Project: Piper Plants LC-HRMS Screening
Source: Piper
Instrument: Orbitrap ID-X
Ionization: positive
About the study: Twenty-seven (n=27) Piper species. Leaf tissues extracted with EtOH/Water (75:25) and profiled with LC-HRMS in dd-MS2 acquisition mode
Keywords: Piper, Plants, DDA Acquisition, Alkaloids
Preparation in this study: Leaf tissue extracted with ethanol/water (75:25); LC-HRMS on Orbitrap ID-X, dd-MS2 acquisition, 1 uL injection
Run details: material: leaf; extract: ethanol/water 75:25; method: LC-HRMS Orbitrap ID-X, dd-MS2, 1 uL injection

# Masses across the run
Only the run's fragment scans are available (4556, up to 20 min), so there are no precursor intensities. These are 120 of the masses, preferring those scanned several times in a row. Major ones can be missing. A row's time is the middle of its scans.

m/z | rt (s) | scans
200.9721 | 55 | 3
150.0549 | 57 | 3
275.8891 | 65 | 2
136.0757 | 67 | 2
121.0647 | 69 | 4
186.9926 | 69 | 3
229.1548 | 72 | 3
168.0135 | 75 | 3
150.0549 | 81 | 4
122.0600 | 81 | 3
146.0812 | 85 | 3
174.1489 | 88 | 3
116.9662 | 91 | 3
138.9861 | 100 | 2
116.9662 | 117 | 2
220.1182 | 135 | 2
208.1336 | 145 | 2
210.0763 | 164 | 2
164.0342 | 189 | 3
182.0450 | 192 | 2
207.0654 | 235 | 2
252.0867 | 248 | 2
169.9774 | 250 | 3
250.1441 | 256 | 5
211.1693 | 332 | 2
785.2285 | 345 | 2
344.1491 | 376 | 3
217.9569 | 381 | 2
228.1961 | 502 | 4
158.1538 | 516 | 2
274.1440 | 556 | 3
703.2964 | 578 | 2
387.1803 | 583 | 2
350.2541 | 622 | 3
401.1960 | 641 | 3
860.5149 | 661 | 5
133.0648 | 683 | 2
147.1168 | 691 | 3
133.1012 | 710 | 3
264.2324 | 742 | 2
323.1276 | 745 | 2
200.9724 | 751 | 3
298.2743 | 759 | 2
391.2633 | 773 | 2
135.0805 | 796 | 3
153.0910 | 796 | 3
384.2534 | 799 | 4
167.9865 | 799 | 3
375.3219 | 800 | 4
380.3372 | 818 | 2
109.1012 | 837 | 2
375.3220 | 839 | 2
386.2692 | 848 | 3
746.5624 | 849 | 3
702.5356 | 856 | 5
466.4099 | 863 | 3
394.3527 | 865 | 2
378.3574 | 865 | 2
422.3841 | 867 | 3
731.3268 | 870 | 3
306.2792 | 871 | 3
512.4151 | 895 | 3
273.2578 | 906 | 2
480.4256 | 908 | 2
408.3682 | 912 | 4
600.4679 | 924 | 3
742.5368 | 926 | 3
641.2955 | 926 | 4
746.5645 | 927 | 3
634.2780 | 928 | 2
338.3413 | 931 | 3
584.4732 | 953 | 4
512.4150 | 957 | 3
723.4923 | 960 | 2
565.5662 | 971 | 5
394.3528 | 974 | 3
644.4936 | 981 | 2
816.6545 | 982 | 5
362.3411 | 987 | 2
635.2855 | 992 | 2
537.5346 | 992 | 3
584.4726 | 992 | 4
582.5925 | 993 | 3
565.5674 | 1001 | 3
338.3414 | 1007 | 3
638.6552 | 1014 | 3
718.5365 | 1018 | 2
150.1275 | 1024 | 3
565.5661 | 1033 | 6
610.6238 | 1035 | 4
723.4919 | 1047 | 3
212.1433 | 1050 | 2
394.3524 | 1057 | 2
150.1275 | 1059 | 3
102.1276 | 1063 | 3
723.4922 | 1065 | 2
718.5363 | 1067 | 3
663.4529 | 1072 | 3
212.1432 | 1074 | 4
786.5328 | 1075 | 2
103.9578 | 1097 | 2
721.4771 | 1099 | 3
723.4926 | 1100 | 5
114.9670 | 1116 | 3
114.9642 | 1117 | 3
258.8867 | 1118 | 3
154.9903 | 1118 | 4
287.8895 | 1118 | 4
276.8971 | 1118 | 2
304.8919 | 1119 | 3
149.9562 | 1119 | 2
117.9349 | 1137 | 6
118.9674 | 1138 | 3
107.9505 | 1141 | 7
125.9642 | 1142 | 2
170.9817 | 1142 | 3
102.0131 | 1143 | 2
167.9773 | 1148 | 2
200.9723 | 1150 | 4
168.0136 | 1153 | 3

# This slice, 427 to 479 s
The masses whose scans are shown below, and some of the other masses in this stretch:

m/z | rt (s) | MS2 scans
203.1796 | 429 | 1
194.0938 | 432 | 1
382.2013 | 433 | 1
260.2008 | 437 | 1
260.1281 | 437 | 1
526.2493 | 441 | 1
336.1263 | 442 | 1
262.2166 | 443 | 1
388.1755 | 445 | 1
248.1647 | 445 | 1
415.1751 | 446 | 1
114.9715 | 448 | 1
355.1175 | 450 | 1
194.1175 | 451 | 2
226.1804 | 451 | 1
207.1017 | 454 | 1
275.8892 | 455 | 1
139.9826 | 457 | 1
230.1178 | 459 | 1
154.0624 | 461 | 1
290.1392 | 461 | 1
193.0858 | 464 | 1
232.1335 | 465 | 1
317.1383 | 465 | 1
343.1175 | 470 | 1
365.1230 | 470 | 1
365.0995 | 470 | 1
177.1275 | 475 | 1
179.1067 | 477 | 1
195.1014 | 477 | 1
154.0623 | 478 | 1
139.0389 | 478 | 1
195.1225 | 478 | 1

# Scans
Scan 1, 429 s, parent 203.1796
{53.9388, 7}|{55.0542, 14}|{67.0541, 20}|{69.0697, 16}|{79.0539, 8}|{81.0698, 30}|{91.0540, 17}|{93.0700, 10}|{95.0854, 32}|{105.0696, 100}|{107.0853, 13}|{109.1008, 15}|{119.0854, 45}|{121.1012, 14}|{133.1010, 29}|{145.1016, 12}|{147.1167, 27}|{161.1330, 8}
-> The ion is C15H23+.
Fragment ions: 55.0542 = C4H7+; 67.0541 = C5H7+; 69.0697 = C5H9+; 79.0539 = C6H7+; 81.0698 = C6H9+; 91.0540 = C7H7+; 93.0700 = C7H9+; 95.0854 = C7H11+; 105.0696 = C8H9+ (loss of C7H14); 107.0853 = C8H11+ (loss of C7H12); 109.1008 = C8H13+ (loss of C7H10); 119.0854 = C9H11+ (loss of C6H12); 121.1012 = C9H13+ (loss of C6H10); 133.1010 = C10H13+ (loss of C5H10); 145.1016 = C11H13+ (loss of C4H10); 147.1167 = C11H15+ (loss of C4H8); 161.1330 = C12H17+ (loss of C3H6)

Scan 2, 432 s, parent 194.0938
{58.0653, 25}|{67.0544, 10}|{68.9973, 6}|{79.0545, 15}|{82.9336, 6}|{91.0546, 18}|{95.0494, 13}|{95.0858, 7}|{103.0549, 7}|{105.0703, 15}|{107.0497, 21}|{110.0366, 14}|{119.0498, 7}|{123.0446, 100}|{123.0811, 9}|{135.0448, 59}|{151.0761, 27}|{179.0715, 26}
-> Small ions: 105.0703 C8H9+, 95.0858 C7H11+, 95.0494 C6H7O+, 91.0546 C7H7+, 79.0545 C6H7+, 67.0544 C5H7+, 58.0653 C3H8N+. Often a marker: 91.0546 (benzyl or tropylium); isomers are possible.

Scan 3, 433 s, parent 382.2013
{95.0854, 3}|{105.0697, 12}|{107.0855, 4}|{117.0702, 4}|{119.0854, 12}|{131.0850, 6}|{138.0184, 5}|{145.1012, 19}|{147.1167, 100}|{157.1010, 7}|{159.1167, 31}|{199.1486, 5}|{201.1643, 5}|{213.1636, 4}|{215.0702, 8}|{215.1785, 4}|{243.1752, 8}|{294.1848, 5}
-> Tentative composition C23H28NO4+.
Fragment ions: 105.0697 = C8H9+; 107.0855 = C8H11+; 117.0702 = C9H9+; 119.0854 = C9H11+; 131.0850 = C10H11+; 138.0184 = C6H4NO3+; 145.1012 = C11H13+; 147.1167 = C11H15+; 157.1010 = C12H13+; 159.1167 = C12H15+; 199.1486 = C15H19+; 201.1643 = C15H21+; 215.0702 = C13H11O3+; 215.1785 = C16H23+; 294.1848 = C20H24NO+ (loss of C3H4O3)

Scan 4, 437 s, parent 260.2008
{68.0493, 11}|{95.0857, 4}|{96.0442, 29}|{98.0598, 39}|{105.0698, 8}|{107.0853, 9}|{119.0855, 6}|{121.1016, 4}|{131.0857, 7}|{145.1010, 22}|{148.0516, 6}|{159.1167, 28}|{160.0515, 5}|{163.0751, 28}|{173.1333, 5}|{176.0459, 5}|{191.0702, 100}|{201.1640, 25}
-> Tentative composition C17H26NO+.
Fragment ions: 68.0493 = C4H6N+; 95.0857 = C7H11+; 96.0442 = C5H6NO+; 98.0598 = C5H8NO+; 105.0698 = C8H9+; 107.0853 = C8H11+; 119.0855 = C9H11+; 121.1016 = C9H13+; 131.0857 = C10H11+; 145.1010 = C11H13+; 159.1167 = C12H15+; 201.1640 = C15H21+ (loss of C2H5NO)

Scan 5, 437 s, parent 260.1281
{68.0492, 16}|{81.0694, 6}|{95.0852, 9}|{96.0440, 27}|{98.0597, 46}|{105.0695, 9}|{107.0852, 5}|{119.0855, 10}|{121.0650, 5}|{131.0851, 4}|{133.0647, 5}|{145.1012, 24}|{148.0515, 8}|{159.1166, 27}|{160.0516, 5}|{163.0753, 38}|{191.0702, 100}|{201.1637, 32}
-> Ion C15H18NO3+, likely [M+H]+ of C15H17NO3; structure open.
Fragment ions: 68.0492 = C4H6N+; 81.0694 = C6H9+; 95.0852 = C7H11+; 96.0440 = C5H6NO+; 98.0597 = C5H8NO+; 105.0695 = C8H9+; 107.0852 = C8H11+; 119.0855 = C9H11+; 121.0650 = C8H9O+; 131.0851 = C10H11+; 133.0647 = C9H9O+; 145.1012 = C11H13+; 159.1166 = C12H15+; 163.0753 = C10H11O2+ (loss of C5H7NO); 191.0702 = C11H11O3+ (loss of C4H7N)
Possible structures for C15H17NO3 [M+H]+ (probability): 0.12 COc1ccc(C=CC(=O)N2CC=CC2)cc1OC (in silico); 0.88 other

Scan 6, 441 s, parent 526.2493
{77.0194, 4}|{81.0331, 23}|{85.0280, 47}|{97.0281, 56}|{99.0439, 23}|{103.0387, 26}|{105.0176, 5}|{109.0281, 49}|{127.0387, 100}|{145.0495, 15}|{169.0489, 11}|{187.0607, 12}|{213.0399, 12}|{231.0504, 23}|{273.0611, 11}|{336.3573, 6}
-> Ion C22H40NO13+, likely [M+NH4]+ of C22H36O13; structure open.
Fragment ions: 81.0331 = C5H5O+; 85.0280 = C4H5O2+; 97.0281 = C5H5O2+; 99.0439 = C5H7O2+; 103.0387 = C4H7O3+; 105.0176 = C3H5O4+; 109.0281 = C6H5O2+; 127.0387 = C6H7O3+; 145.0495 = C6H9O4+; 169.0489 = C8H9O4+; 213.0399 = C9H9O6+; 231.0504 = C9H11O7+

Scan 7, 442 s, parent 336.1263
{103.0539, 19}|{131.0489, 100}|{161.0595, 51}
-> The ion is C17H22NO4S+. Likely class: Benzodioxoles.
Fragment ions: 103.0539 = C8H7+; 131.0489 = C9H7O+; 161.0595 = C10H9O2+

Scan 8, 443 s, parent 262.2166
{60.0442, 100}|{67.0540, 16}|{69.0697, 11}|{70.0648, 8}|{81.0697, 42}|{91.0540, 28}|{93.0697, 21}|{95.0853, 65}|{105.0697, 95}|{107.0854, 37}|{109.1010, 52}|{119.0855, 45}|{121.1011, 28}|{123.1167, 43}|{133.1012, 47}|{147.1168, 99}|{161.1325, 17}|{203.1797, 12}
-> The ion is C17H28NO+.
Fragment ions: 60.0442 = C2H6NO+; 67.0540 = C5H7+; 69.0697 = C5H9+; 70.0648 = C4H8N+; 81.0697 = C6H9+; 91.0540 = C7H7+; 93.0697 = C7H9+; 95.0853 = C7H11+; 105.0697 = C8H9+; 107.0854 = C8H11+; 109.1010 = C8H13+; 119.0855 = C9H11+; 121.1011 = C9H13+; 123.1167 = C9H15+; 133.1012 = C10H13+; 147.1168 = C11H15+; 161.1325 = C12H17+; 203.1797 = C15H23+ (loss of C2H5NO)

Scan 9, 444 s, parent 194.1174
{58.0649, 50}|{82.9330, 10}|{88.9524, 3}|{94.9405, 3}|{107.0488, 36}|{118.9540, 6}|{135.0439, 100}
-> [M]+ of C11H16NO2; a weak lead is (4-carboxyphenyl)methyl-trimethylazanium, C[N+](C)(C)Cc1ccc(C(=O)O)cc1 or something close to it.
Fragment ions: 58.0649 = C3H8N+; 107.0488 = C7H7O+ (loss of C4H9NO); 135.0439 = C8H7O2+ (loss of C3H9N)
Possible structures for C11H16NO2 [M]+ (probability): 0.48 (4-carboxyphenyl)methyl-trimethylazanium, C[N+](C)(C)Cc1ccc(C(=O)O)cc1; 0.06 (3-carboxyphenyl)methyl-trimethylazanium, C[N+](C)(C)Cc1cccc(C(=O)O)c1; 0.46 other

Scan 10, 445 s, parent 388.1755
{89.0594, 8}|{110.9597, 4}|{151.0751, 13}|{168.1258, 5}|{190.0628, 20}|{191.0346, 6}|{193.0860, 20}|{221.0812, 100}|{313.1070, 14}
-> The ion is C21H26NO6+.
Fragment ions: 151.0751 = C9H11O2+; 190.0628 = C11H10O3+•; 193.0860 = C11H13O3+; 221.0812 = C12H13O4+; 313.1070 = C18H17O5+ (loss of C3H9NO)

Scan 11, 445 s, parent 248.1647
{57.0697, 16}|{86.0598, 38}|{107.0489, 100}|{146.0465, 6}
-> Ion C15H22NO2+, likely [M+H]+ of C15H21NO2; structure open.
Fragment ions: 57.0697 = C4H9+; 86.0598 = C4H8NO+; 107.0489 = C7H7O+
Possible structures for C15H21NO2 [M+H]+ (probability): 0.07 CCCC(Cc1ccccc1O)N1CCCC1=O (in silico); 0.06 N-[(4-butoxyphenyl)methyl]cyclopropanecarboxamide, CCCCOc1ccc(CNC(=O)C2CC2)cc1; 0.05 N-[(4-propan-2-yloxyphenyl)methyl]cyclobutanecarboxamide, CC(C)Oc1ccc(CNC(=O)C2CCC2)cc1; 0.82 other

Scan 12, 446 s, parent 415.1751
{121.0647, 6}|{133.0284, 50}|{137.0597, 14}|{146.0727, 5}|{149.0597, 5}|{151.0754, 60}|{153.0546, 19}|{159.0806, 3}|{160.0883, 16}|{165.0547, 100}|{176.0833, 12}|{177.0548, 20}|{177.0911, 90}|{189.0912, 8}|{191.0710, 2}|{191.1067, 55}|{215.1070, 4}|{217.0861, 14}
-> The ion is C23H27O7+.
Fragment ions: 121.0647 = C8H9O+; 133.0284 = C8H5O2+; 137.0597 = C8H9O2+; 149.0597 = C9H9O2+; 151.0754 = C9H11O2+; 153.0546 = C8H9O3+; 160.0883 = C11H12O+•; 165.0547 = C9H9O3+; 176.0833 = C11H12O2+•; 177.0548 = C10H9O3+; 177.0911 = C11H13O2+; 189.0912 = C12H13O2+; 191.1067 = C12H15O2+; 217.0861 = C13H13O3+

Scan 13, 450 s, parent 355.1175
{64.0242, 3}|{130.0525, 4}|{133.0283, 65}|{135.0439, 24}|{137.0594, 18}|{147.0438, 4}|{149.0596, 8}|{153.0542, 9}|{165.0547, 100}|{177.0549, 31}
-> Ion C20H19O6+, likely [M+H]+ of C20H18O6; structure open.
Fragment ions: 133.0283 = C8H5O2+; 135.0439 = C8H7O2+; 137.0594 = C8H9O2+; 149.0596 = C9H9O2+; 153.0542 = C8H9O3+; 165.0547 = C9H9O3+; 177.0549 = C10H9O3+

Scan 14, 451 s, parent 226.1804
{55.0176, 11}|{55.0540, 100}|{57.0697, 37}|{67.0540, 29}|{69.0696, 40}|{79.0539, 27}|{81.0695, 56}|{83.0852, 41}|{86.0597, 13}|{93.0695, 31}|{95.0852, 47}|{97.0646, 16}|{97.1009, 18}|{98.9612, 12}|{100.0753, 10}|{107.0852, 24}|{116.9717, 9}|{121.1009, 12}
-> The ion is C13H24NO2+.
Fragment ions: 55.0176 = C3H3O+; 55.0540 = C4H7+; 57.0697 = C4H9+; 67.0540 = C5H7+; 69.0696 = C5H9+; 79.0539 = C6H7+; 81.0695 = C6H9+; 83.0852 = C6H11+; 86.0597 = C4H8NO+; 93.0695 = C7H9+; 95.0852 = C7H11+; 97.0646 = C6H9O+; 97.1009 = C7H13+; 100.0753 = C5H10NO+; 107.0852 = C8H11+; 121.1009 = C9H13+

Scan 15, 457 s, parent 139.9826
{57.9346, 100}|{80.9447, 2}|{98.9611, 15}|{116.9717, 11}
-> Likely inorganic or metal-containing ion.

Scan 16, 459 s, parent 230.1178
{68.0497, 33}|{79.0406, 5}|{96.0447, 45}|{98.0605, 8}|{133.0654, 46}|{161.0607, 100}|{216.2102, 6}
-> Ion C14H16NO2+, likely [M+H]+ of C14H15NO2; structure open. A better scan would help confirm this.
Fragment ions: 68.0497 = C4H6N+; 96.0447 = C5H6NO+; 98.0605 = C5H8NO+; 133.0654 = C9H9O+ (loss of C5H7NO)

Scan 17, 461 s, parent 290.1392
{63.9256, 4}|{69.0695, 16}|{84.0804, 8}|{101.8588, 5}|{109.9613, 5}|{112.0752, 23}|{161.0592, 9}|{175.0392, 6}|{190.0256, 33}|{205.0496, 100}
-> [M+H]+ of C16H19NO4; a weak lead is COc1cc2c(cc1C=CC(=O)N1CCCCC1)OCO2 or something close to it.
Fragment ions: 69.0695 = C5H9+; 84.0804 = C5H10N+; 112.0752 = C6H10NO+; 161.0592 = C10H9O2+; 175.0392 = C10H7O3+; 190.0256 = C10H6O4+•; 205.0496 = C11H9O4+ (loss of C5H11N)
Possible structures for C16H19NO4 [M+H]+ (probability): 0.40 COc1cc2c(cc1C=CC(=O)N1CCCCC1)OCO2; 0.04 COc1cc(C=CC(=O)N2CCCCC2)cc2c1OCO2; 0.56 other

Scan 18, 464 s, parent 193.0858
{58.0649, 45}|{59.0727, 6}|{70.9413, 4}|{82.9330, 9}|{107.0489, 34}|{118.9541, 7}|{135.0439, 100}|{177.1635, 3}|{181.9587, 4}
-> The ion is C11H13O3+.
Fragment ions: 107.0489 = C7H7O+ (loss of C4H6O2); 135.0439 = C8H7O2+ (loss of C3H6O)
Possible structures for C11H12O3 [M+H]+ (probability): 0.19 Piperonyl acetone, CC(=O)CCc1ccc2c(c1)OCO2; 0.81 other

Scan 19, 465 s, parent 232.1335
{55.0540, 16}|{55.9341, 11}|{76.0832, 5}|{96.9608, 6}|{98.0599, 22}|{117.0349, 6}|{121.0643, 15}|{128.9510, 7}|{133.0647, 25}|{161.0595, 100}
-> Ion C14H18NO2+, likely [M+H]+ of C14H17NO2; structure open.
Fragment ions: 55.0540 = C4H7+; 98.0599 = C5H8NO+; 121.0643 = C8H9O+; 133.0647 = C9H9O+ (loss of C5H9NO); 161.0595 = C10H9O2+ (loss of C4H9N)

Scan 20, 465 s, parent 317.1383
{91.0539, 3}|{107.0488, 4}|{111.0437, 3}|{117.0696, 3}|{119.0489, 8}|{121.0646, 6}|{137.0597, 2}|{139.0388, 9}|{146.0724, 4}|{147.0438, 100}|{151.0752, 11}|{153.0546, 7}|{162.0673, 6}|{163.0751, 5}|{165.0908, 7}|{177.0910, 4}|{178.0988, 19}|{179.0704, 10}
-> The ion is C18H21O5+.
Fragment ions: 119.0489 = C8H7O+; 121.0646 = C8H9O+; 139.0388 = C7H7O3+; 147.0438 = C9H7O2+; 151.0752 = C9H11O2+; 153.0546 = C8H9O3+; 163.0751 = C10H11O2+; 165.0908 = C10H13O2+; 178.0988 = C11H14O2+•; 179.0704 = C10H11O3+

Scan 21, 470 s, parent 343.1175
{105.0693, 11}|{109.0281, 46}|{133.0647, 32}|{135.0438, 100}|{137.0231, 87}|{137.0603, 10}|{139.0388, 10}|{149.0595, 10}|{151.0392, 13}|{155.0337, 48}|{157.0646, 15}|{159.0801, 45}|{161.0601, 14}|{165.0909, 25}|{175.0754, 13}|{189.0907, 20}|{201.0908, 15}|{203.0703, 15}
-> The ion is C19H19O6+.
Fragment ions: 105.0693 = C8H9+; 109.0281 = C6H5O2+; 133.0647 = C9H9O+; 135.0438 = C8H7O2+; 137.0231 = C7H5O3+; 137.0603 = C8H9O2+; 139.0388 = C7H7O3+; 149.0595 = C9H9O2+; 151.0392 = C8H7O3+; 155.0337 = C7H7O4+; 157.0646 = C11H9O+; 159.0801 = C11H11O+; 161.0601 = C10H9O2+; 165.0909 = C10H13O2+; 175.0754 = C11H11O2+; 189.0907 = C12H13O2+; 201.0908 = C13H13O2+; 203.0703 = C12H11O3+

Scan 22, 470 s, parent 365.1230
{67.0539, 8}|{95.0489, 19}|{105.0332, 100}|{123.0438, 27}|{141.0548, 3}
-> The ion is C18H21O8+.
Fragment ions: 67.0539 = C5H7+; 95.0489 = C6H7O+; 105.0332 = C7H5O+; 123.0438 = C7H7O2+

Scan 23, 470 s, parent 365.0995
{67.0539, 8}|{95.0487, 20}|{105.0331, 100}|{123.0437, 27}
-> Tentative composition C19H18NaO6+.
Fragment ions: 67.0539 = C5H7+; 95.0487 = C6H7O+; 105.0331 = C7H5O+; 123.0437 = C7H7O2+

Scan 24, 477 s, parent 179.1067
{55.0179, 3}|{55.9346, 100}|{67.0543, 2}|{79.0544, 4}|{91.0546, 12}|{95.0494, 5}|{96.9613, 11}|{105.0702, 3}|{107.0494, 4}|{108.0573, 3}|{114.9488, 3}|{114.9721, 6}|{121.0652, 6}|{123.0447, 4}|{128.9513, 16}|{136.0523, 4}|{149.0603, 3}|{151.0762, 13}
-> Ion C11H15O2+, likely [M+H]+ of C11H14O2; structure open. Much of the strong signal is not assigned to this ion.

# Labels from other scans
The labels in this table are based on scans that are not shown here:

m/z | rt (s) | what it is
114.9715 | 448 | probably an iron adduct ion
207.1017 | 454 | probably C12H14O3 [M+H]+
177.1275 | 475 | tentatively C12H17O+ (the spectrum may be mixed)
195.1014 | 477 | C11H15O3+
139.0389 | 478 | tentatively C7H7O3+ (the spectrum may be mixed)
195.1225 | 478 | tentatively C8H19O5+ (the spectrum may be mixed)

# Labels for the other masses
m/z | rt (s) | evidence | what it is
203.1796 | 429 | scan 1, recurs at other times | C15H23+ (perhaps background, or a peak's tail)
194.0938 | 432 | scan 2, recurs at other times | unknown (perhaps background, or a peak's tail)
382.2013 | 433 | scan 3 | tentatively C23H28NO4+
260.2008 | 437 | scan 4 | tentatively C17H26NO+
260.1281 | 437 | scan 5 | probably C15H17NO3 [M+H]+
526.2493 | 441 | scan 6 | probably C22H36O13 [M+NH4]+
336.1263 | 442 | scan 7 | C17H22NO4S+
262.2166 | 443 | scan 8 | C17H28NO+
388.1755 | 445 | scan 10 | C21H26NO6+
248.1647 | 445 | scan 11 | probably C15H21NO2 [M+H]+
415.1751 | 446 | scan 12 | C23H27O7+
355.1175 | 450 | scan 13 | probably C20H18O6 [M+H]+
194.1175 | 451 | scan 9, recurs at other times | tentatively (4-carboxyphenyl)methyl-trimethylazanium or an isomer, C11H16NO2 [M]+, usually a lab contaminant (perhaps background, or a peak's tail)
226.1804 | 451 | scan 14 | C13H24NO2+
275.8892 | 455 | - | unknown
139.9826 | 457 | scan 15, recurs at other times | probably an inorganic or metal-containing ion (perhaps background, or a peak's tail)
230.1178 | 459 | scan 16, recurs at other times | probably C14H15NO2 [M+H]+ (perhaps background, or a peak's tail)
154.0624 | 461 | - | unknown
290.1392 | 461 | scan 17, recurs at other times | tentatively COc1cc2c(cc1C=CC(=O)N1CCCCC1)OCO2 or an isomer, C16H19NO4 [M+H]+ (perhaps background, or a peak's tail)
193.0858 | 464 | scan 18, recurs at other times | C11H13O3+ (perhaps background, or a peak's tail)
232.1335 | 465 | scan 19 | probably C14H17NO2 [M+H]+
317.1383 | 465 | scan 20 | C18H21O5+
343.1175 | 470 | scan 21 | C19H19O6+
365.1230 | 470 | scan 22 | C18H21O8+
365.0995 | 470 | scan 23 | tentatively C19H18NaO6+
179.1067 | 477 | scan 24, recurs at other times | probably C11H14O2 [M+H]+ (the spectrum may be mixed) (perhaps background, or a peak's tail)
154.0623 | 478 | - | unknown